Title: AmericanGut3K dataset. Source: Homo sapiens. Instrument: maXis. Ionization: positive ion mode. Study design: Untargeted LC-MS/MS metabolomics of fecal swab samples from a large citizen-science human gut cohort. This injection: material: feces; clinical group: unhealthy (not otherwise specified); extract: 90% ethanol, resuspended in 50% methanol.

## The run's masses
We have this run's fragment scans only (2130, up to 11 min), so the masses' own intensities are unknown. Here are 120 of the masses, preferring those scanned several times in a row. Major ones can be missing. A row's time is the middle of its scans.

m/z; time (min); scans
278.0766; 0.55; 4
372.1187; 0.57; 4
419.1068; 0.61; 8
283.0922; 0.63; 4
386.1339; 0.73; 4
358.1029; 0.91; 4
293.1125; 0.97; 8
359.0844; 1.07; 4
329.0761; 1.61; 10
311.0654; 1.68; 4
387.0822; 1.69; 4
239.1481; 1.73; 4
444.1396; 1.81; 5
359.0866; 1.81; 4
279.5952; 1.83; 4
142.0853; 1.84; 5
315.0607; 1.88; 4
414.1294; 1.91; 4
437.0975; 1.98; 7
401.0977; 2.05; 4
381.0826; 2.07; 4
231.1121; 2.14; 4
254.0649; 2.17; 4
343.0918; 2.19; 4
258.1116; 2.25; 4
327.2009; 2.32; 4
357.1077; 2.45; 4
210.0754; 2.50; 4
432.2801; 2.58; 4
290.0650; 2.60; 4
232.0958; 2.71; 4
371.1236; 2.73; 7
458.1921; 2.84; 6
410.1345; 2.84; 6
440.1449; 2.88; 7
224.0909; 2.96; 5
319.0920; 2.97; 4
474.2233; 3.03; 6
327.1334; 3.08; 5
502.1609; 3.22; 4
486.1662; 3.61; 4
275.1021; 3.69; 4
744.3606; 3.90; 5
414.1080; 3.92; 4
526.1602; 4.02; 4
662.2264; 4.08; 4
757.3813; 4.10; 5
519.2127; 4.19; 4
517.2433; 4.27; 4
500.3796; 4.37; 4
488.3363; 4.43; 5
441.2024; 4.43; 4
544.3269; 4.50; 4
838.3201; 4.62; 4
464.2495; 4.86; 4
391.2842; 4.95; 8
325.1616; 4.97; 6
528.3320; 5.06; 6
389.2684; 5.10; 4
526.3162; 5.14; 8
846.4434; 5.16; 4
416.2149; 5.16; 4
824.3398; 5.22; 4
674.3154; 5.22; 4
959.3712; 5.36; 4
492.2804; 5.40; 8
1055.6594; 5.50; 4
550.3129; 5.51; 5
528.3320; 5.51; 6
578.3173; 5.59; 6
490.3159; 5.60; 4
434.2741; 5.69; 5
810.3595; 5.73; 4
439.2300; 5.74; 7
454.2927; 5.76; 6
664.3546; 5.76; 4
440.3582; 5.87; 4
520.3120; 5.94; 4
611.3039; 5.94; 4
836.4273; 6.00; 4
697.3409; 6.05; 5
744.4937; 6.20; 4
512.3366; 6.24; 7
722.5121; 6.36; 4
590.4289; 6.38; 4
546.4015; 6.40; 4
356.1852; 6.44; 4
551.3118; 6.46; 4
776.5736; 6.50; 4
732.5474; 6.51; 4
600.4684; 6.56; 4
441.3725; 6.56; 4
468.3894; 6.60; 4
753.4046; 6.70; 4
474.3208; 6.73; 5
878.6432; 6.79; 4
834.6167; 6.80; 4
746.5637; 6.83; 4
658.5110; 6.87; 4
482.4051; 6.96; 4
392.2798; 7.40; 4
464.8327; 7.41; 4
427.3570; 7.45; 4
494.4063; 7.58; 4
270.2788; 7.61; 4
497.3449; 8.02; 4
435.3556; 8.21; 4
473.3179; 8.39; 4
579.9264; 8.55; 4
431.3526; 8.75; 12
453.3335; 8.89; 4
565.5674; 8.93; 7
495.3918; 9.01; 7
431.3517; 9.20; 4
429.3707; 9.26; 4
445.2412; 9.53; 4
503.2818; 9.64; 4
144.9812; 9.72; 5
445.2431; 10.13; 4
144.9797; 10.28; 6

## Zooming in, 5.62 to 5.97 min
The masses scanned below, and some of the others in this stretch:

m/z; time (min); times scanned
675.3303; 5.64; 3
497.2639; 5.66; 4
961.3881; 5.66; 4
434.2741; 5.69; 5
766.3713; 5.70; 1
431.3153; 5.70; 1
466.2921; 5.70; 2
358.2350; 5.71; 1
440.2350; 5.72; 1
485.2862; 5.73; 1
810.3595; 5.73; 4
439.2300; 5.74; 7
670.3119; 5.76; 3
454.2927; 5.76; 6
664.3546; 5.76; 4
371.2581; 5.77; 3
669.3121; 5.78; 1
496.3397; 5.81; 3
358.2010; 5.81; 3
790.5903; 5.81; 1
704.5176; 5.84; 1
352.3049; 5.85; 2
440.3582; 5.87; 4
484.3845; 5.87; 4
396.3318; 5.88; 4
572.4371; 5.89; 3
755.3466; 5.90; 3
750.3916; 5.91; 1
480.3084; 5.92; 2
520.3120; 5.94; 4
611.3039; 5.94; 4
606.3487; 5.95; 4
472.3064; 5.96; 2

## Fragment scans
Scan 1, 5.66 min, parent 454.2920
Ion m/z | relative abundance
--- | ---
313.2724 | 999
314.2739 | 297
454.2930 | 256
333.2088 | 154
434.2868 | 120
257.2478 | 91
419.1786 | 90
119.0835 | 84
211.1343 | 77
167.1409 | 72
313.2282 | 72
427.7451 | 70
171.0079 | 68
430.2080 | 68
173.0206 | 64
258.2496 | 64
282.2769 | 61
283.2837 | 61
Level 3: LPE 16:0 | C21H44NO7P | [M+H]+.
Peak formulas, by exact mass: 173.0206 = C3H10O6P+; 257.2478 = C16H33O2+; 282.2769 = C18H36NO+; 313.2724 = C19H37O3+; 454.2930 = C21H45NO7P+ (precursor)

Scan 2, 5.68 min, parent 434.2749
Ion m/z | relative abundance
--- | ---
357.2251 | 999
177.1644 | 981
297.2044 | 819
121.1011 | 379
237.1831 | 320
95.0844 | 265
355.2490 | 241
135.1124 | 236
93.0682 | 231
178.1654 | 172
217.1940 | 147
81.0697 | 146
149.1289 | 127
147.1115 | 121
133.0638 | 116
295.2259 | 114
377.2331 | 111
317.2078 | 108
Likely formula C21H36O8 ([M+NH4]+, ion C21H40NO8+). Class: Carboxylic acids and derivatives.
Peak formulas, by exact mass: 81.0697 = C6H9+; 95.0844 = C7H11+; 121.1011 = C9H13+; 133.0638 = C9H9O+; 177.1644 = C13H21+; 217.1940 = C16H25+; 237.1831 = C15H25O2+; 295.2259 = C18H31O3+; 297.2044 = C17H29O4+; 355.2490 = C20H35O5+; 357.2251 = C19H33O6+
Ranked candidates for C21H36O8 [M+NH4]+: [7-acetyloxy-4,4-bis(3-acetyloxypropyl)heptyl] acetate, CC(=O)OCCCC(CCCOC(C)=O)(CCCOC(C)=O)CCCOC(C)=O 0.07; [(2S,3S,4R)-2,3,4-triacetyloxytridecyl] acetate, CCCCCCCCCC(OC(C)=O)C(OC(C)=O)C(COC(C)=O)OC(C)=O 0.05; not listed 0.88

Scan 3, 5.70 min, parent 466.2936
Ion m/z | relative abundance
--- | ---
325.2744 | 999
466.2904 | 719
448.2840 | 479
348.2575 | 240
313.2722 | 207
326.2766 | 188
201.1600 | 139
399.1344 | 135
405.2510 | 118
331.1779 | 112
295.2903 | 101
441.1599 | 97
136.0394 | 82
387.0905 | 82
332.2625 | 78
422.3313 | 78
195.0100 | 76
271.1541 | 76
Fragments are those of a lysophosphatidylethanolamine. Mass fits LPE 17:1, C22H44NO7P, as [M+H]+.
Peak formulas, by exact mass: 136.0394 = C7H6NO2+; 313.2722 = C19H37O3+; 325.2744 = C20H37O3+; 448.2840 = C22H43NO6P+; 466.2904 = C22H45NO7P+ (precursor)

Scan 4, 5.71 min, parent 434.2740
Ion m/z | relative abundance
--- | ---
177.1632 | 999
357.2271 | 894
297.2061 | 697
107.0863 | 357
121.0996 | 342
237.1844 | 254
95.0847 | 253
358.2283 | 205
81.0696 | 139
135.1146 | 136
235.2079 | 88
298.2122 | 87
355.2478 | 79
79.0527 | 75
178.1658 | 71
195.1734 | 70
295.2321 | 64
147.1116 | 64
Likely formula C21H36O8 ([M+NH4]+, ion C21H40NO8+).
Peak formulas, by exact mass: 81.0696 = C6H9+; 95.0847 = C7H11+; 107.0863 = C8H11+; 177.1632 = C13H21+; 195.1734 = C13H23O+; 237.1844 = C15H25O2+; 297.2061 = C17H29O4+; 355.2478 = C20H35O5+; 357.2271 = C19H33O6+
Ranked candidates for C21H36O8 [M+NH4]+: [7-acetyloxy-4,4-bis(3-acetyloxypropyl)heptyl] acetate, CC(=O)OCCCC(CCCOC(C)=O)(CCCOC(C)=O)CCCOC(C)=O 0.08; [(2S,3S,4R)-2,3,4-triacetyloxytridecyl] acetate, CCCCCCCCCC(OC(C)=O)C(OC(C)=O)C(COC(C)=O)OC(C)=O 0.05; not listed 0.87

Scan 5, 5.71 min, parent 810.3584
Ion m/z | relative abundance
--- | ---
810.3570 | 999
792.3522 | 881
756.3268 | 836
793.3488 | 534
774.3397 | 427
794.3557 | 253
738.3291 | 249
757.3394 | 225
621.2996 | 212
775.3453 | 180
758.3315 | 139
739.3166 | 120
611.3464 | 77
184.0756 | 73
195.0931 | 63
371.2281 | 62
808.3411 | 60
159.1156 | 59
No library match. Formula: undetermined. Losses from the precursor: 2 H2O to 774.3397, 3 H2O to 756.3268.

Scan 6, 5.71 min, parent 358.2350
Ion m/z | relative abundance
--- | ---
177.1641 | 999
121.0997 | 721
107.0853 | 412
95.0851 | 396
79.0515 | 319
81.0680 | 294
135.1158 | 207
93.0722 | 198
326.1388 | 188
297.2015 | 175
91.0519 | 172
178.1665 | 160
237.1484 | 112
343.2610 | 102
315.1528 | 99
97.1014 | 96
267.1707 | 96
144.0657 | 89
Ion formula probably C20H33NNaO3+.
Peak formulas, by exact mass: 95.0851 = C7H11+; 97.1014 = C7H13+; 107.0853 = C8H11+; 135.1158 = C10H15+; 144.0657 = C6H10NO3+; 177.1641 = C13H21+; 237.1484 = C14H21O3+; 267.1707 = C17H24NaO+

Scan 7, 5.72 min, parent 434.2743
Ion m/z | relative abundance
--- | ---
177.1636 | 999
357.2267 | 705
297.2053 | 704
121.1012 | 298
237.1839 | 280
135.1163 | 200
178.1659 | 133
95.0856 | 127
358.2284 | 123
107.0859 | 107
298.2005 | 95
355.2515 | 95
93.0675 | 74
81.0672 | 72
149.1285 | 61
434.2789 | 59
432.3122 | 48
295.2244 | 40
Likely formula C21H36O8 ([M+NH4]+, ion C21H40NO8+).
Peak formulas, by exact mass: 95.0856 = C7H11+; 107.0859 = C8H11+; 121.1012 = C9H13+; 135.1163 = C10H15+; 177.1636 = C13H21+; 237.1839 = C15H25O2+; 295.2244 = C18H31O3+; 297.2053 = C17H29O4+; 298.2005 = C16H28NO4+; 357.2267 = C19H33O6+; 434.2789 = C21H40NO8+ (precursor)
Ranked candidates for C21H36O8 [M+NH4]+: [7-acetyloxy-4,4-bis(3-acetyloxypropyl)heptyl] acetate, CC(=O)OCCCC(CCCOC(C)=O)(CCCOC(C)=O)CCCOC(C)=O 0.08; [(2S,3S,4R)-2,3,4-triacetyloxytridecyl] acetate, CCCCCCCCCC(OC(C)=O)C(OC(C)=O)C(COC(C)=O)OC(C)=O 0.05; not listed 0.87

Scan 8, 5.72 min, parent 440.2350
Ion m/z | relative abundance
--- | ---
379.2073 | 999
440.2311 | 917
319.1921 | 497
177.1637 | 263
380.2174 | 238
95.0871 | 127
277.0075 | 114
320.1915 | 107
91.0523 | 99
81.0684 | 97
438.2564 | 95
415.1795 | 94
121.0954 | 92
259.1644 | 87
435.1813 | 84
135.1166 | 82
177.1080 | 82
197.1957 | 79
Ion formula probably C21H36NaO8+. The selected precursor is its M+1 isotope peak.

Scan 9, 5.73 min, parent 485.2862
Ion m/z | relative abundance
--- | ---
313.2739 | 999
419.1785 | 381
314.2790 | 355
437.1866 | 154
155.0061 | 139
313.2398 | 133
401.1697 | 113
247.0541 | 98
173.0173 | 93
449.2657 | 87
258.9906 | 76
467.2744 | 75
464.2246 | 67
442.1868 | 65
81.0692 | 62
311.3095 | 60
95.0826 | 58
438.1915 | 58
Likely the lipid LPG 16:0 (C22H45O9P, [M+H]+).
Peak formulas, by exact mass: 81.0692 = C6H9+; 313.2739 = C19H37O3+; 449.2657 = C22H42O7P+; 467.2744 = C22H44O8P+

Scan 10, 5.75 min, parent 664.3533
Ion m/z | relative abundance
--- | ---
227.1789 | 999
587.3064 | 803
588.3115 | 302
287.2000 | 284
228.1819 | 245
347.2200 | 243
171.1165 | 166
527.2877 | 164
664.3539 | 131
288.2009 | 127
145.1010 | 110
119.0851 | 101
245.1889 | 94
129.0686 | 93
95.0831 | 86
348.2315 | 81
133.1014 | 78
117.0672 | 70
Ion formula probably C31H54NO14+. Another ion of the same compound would help confirm this.
Peak formulas, by exact mass: 119.0851 = C9H11+; 129.0686 = C10H9+; 133.1014 = C10H13+; 145.1010 = C11H13+; 171.1165 = C13H15+; 227.1789 = C17H23+; 245.1889 = C17H25O+; 287.2000 = C19H27O2+; 347.2200 = C21H31O4+; 348.2315 = C24H30NO+; 527.2877 = C30H41NO7+•; 587.3064 = C29H47O12+; 664.3539 = C31H54NO14+ (precursor)

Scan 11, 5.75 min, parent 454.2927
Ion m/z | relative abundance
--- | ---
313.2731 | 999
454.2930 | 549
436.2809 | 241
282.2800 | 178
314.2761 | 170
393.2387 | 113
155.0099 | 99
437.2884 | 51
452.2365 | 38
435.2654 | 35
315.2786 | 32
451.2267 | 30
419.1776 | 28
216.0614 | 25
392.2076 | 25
Fragments are those of a lysophosphatidylethanolamine. Mass fits LPE 16:0, C21H44NO7P, as [M+H]+.
Peak formulas, by exact mass: 155.0099 = C3H8O5P+; 282.2800 = C18H36NO+; 313.2731 = C19H37O3+; 393.2387 = C19H38O6P+; 436.2809 = C21H43NO6P+; 454.2930 = C21H45NO7P+ (precursor)

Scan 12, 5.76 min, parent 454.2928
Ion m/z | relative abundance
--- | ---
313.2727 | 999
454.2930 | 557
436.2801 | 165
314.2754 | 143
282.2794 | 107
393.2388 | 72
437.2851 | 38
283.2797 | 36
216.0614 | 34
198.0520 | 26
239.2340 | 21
[M+H]+ of LPE 16:0, C21H44NO7P (rule-based lipid annotation).
Peak formulas, by exact mass: 282.2794 = C18H36NO+; 313.2727 = C19H37O3+; 393.2388 = C19H38O6P+; 436.2801 = C21H43NO6P+; 454.2930 = C21H45NO7P+ (precursor)

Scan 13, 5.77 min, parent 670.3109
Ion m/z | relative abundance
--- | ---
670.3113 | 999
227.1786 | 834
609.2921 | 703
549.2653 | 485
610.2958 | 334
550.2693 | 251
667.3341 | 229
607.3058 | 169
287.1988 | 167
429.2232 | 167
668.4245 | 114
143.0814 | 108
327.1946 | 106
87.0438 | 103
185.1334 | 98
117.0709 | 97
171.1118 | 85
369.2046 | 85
Ion formula probably C31H50NaO14+. The selected precursor is its M+1 isotope peak.

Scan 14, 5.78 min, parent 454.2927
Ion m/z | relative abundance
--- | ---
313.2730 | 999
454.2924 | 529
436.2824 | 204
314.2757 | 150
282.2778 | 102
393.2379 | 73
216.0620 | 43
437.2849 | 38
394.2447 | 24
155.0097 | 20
LPE 16:0, C21H44NO7P, [M+H]+; lysophosphatidylethanolamine by its class-specific fragments.
Peak formulas, by exact mass: 216.0620 = C5H15NO6P+; 282.2778 = C18H36NO+; 313.2730 = C19H37O3+; 393.2379 = C19H38O6P+; 436.2824 = C21H43NO6P+; 454.2924 = C21H45NO7P+ (precursor)

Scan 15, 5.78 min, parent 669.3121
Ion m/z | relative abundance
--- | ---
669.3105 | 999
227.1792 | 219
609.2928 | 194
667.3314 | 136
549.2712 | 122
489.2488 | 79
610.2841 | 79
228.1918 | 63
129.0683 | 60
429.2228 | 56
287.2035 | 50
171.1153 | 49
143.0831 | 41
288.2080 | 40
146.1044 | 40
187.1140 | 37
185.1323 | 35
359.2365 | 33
Ion formula probably C31H50NaO14+. This scan alone may not settle the call.
Peak formulas, by exact mass: 185.1323 = C14H17+; 227.1792 = C17H23+; 288.2080 = C19H28O2+•; 359.2365 = C26H31O+; 429.2228 = C23H34NaO6+; 549.2712 = C29H41O10+; 609.2928 = C31H45O12+; 669.3105 = C31H50NaO14+ (precursor)

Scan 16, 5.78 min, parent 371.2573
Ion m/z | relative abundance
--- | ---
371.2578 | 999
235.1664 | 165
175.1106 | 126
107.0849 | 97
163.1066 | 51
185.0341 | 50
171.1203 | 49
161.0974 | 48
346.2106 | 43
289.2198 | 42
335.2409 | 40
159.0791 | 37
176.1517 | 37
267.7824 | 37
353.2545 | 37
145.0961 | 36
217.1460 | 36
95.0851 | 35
Composition C24H35O3+; not identified further.

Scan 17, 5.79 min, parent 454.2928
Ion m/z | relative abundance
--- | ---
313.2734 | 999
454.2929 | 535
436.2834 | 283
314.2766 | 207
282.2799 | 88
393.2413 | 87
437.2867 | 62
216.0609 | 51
Level 3: LPE 16:0 | C21H44NO7P | [M+H]+. The spectrum gives chain length, not branching or attachment site.
Peak formulas, by exact mass: 282.2799 = C18H36NO+; 313.2734 = C19H37O3+; 393.2413 = C19H38O6P+; 436.2834 = C21H43NO6P+; 454.2929 = C21H45NO7P+ (precursor)

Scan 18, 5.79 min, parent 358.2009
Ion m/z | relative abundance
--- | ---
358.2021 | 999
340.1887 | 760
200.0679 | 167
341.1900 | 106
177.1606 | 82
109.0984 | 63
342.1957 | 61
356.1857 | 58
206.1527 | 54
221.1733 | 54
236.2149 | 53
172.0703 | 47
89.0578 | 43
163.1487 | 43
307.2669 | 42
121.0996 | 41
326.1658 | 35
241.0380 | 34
Ion formula probably C21H28NO4+.
Peak formulas, by exact mass: 163.1487 = C12H19+; 206.1527 = C13H20NO+; 340.1887 = C21H26NO3+; 358.2021 = C21H28NO4+ (precursor)

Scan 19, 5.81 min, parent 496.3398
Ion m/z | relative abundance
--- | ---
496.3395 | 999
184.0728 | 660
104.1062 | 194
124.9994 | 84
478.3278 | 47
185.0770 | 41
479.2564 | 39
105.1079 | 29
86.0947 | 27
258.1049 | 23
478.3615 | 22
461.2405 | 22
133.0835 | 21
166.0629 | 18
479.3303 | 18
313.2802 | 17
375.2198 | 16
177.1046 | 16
Level 3: LPC 16:0 | C24H50NO7P | [M+H]+.
Peak formulas, by exact mass: 104.1062 = C5H14NO+; 124.9994 = C2H6O4P+; 184.0728 = C5H15NO4P+; 478.3278 = C24H49NO6P+; 496.3395 = C24H51NO7P+ (precursor)

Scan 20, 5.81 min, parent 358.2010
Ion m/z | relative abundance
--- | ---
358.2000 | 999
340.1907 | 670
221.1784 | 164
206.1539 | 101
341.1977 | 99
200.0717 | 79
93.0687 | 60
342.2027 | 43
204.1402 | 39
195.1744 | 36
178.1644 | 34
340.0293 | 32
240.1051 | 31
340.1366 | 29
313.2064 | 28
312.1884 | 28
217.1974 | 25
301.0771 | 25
Composition C21H28NO4+; not identified further.
Peak formulas, by exact mass: 93.0687 = C7H9+; 195.1744 = C13H23O+; 206.1539 = C13H20NO+; 221.1784 = C14H23NO+•; 340.1907 = C21H26NO3+; 341.1977 = C21H27NO3+•; 358.2000 = C21H28NO4+ (precursor)

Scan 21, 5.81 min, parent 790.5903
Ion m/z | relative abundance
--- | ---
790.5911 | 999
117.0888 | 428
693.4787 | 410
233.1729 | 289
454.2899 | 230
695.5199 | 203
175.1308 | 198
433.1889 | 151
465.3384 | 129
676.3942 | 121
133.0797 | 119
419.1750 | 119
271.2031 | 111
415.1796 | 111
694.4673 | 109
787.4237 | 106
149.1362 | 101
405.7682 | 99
Ion formula probably C39H84NO14+. This scan alone may not settle the call.

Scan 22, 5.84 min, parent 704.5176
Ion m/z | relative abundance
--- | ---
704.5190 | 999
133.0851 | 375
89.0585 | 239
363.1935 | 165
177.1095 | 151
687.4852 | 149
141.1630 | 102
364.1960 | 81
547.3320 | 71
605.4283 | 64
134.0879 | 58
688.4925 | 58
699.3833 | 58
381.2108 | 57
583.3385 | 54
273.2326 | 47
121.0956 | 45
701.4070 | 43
Ion formula probably C34H74NO13+.
Peak formulas, by exact mass: 89.0585 = C4H9O2+; 133.0851 = C6H13O3+; 141.1630 = C10H21+; 381.2108 = C17H33O9+; 547.3320 = C24H51O13+; 605.4283 = C32H61O10+; 687.4852 = C34H71O13+; 704.5190 = C34H74NO13+ (precursor)

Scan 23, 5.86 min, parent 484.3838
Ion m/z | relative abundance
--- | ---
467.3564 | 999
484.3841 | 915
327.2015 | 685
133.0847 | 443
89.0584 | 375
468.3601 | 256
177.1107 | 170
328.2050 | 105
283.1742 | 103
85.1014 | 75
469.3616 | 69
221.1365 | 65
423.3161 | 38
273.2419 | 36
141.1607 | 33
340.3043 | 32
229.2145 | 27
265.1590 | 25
Tentatively CCCCCCCCCCOCCOCCOCCOCCOCCOCCOCCO or a related isomer (C24H50O8, [M+NH4]+).
Peak formulas, by exact mass: 85.1014 = C6H13+; 133.0847 = C6H13O3+; 177.1107 = C8H17O4+; 221.1365 = C10H21O5+; 283.1742 = C12H27O7+; 327.2015 = C14H31O8+; 467.3564 = C24H51O8+; 484.3841 = C24H54NO8+ (precursor)

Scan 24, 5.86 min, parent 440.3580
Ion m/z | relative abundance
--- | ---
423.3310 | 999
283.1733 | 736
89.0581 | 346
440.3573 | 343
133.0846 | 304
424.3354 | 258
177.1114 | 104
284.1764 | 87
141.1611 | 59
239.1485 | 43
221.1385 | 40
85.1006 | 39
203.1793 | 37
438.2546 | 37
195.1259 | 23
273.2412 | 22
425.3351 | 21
Tentatively CCCCCCCCCCOCCOCCOCCOCCOCCOCCO or a related isomer (C22H46O7, [M+NH4]+).
Peak formulas, by exact mass: 177.1114 = C8H17O4+; 221.1385 = C10H21O5+; 239.1485 = C10H23O6+; 283.1733 = C12H27O7+; 423.3310 = C22H47O7+; 440.3573 = C22H50NO7+ (precursor)

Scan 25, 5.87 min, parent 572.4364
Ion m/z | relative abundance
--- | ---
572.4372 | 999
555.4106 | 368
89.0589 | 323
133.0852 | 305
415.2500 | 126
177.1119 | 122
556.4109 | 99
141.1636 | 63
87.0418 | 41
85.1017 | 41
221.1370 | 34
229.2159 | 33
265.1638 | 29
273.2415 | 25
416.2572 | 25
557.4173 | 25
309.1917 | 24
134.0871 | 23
Tentatively CCCCCCCCCCOCCOCCOCCOCCOCCOCCOCCOCCOCCO or a related isomer (C28H58O10, [M+NH4]+).
Peak formulas, by exact mass: 85.1017 = C6H13+; 89.0589 = C4H9O2+; 133.0852 = C6H13O3+; 141.1636 = C10H21+; 177.1119 = C8H17O4+; 221.1370 = C10H21O5+; 229.2159 = C14H29O2+; 265.1638 = C12H25O6+; 273.2415 = C16H33O3+; 309.1917 = C14H29O7+; 555.4106 = C28H59O10+; 572.4372 = C28H62NO10+ (precursor)
Ranked candidates for C28H58O10 [M+NH4]+: CCCCCCCCCCOCCOCCOCCOCCOCCOCCOCCOCCOCCO 0.38; not listed 0.62

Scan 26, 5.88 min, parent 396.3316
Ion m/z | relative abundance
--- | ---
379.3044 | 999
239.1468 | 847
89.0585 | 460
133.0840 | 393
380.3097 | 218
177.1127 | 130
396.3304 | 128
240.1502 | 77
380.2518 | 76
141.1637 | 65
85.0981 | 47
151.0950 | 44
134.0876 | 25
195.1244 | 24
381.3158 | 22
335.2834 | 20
Likely formula C20H42O6 ([M+NH4]+, ion C20H46NO6+). This scan alone may not settle the call.
Peak formulas, by exact mass: 89.0585 = C4H9O2+; 141.1637 = C10H21+; 177.1127 = C8H17O4+; 379.3044 = C20H43O6+; 396.3304 = C20H46NO6+ (precursor)
Ranked candidates for C20H42O6 [M+NH4]+: 2-[2-[2-[2-(2-decoxyethoxy)ethoxy]ethoxy]ethoxy]ethanol, CCCCCCCCCCOCCOCCOCCOCCOCCO 0.36; CCCCCCC(C)CCOCCOCCOCCOCCOCCO 0.06; CCC(C)CCCCCCOCCOCCOCCOCCOCCO 0.05; CC(C)CCCC(C)CCOCCOCCOCCOCCOCCO 0.04; not listed 0.49

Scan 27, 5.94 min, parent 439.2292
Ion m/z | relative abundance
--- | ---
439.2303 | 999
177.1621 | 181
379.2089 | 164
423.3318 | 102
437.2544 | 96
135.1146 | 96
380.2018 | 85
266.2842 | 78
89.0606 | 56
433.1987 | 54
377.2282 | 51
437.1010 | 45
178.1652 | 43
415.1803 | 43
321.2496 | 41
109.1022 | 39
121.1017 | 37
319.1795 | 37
This mass peaks at the same time as that of scan 2, and the two masses fit one molecule, C21H36O8, as [M+NH4]+ there and [M+Na]+ here. So this ion is probably C21H36NaO8+.

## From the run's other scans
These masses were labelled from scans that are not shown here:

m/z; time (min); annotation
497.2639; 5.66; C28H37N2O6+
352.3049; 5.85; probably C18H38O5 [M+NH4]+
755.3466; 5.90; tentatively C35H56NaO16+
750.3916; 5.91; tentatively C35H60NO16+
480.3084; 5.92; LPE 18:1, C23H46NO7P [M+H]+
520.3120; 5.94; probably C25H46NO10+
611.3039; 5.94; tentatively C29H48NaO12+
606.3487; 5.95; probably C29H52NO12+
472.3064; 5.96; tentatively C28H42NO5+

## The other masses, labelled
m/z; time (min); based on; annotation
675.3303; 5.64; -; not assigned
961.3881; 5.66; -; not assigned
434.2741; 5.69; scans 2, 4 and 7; probably C21H36O8 [M+NH4]+
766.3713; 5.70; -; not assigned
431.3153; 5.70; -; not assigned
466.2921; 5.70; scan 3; LPE 17:1, C22H44NO7P [M+H]+
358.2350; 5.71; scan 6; tentatively C20H33NNaO3+
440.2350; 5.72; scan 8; perhaps an isotope peak of C21H36NaO8+
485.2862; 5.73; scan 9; likely LPG 16:0, C22H45O9P [M+H]+
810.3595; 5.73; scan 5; not assigned
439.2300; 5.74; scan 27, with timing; probably [M+Na]+ of the molecule that gives 434.2741 (C21H36O8)
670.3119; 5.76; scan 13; perhaps an isotope peak of C31H50NaO14+
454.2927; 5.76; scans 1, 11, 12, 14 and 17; LPE 16:0, C21H44NO7P [M+H]+
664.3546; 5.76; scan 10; tentatively C31H54NO14+
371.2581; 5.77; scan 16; probably C24H35O3+
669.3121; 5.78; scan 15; tentatively C31H50NaO14+
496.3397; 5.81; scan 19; LPC 16:0, C24H50NO7P [M+H]+
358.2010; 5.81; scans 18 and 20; tentatively C21H28NO4+
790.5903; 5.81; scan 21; tentatively C39H84NO14+
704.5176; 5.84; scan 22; tentatively C34H74NO13+
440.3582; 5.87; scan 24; tentatively CCCCCCCCCCOCCOCCOCCOCCOCCOCCO or an isomer, C22H46O7 [M+NH4]+, usually a lab contaminant
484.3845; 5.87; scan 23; tentatively CCCCCCCCCCOCCOCCOCCOCCOCCOCCOCCO or an isomer, C24H50O8 [M+NH4]+, usually a lab contaminant
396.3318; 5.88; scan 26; probably C20H42O6 [M+NH4]+
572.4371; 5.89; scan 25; tentatively CCCCCCCCCCOCCOCCOCCOCCOCCOCCOCCOCCOCCO or an isomer, C28H58O10 [M+NH4]+, usually a lab contaminant

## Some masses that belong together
- At 5.69 min, 2 masses probably come from one molecule, C21H36O8: 434.2741 [M+NH4]+ and 439.2300 [M+Na]+.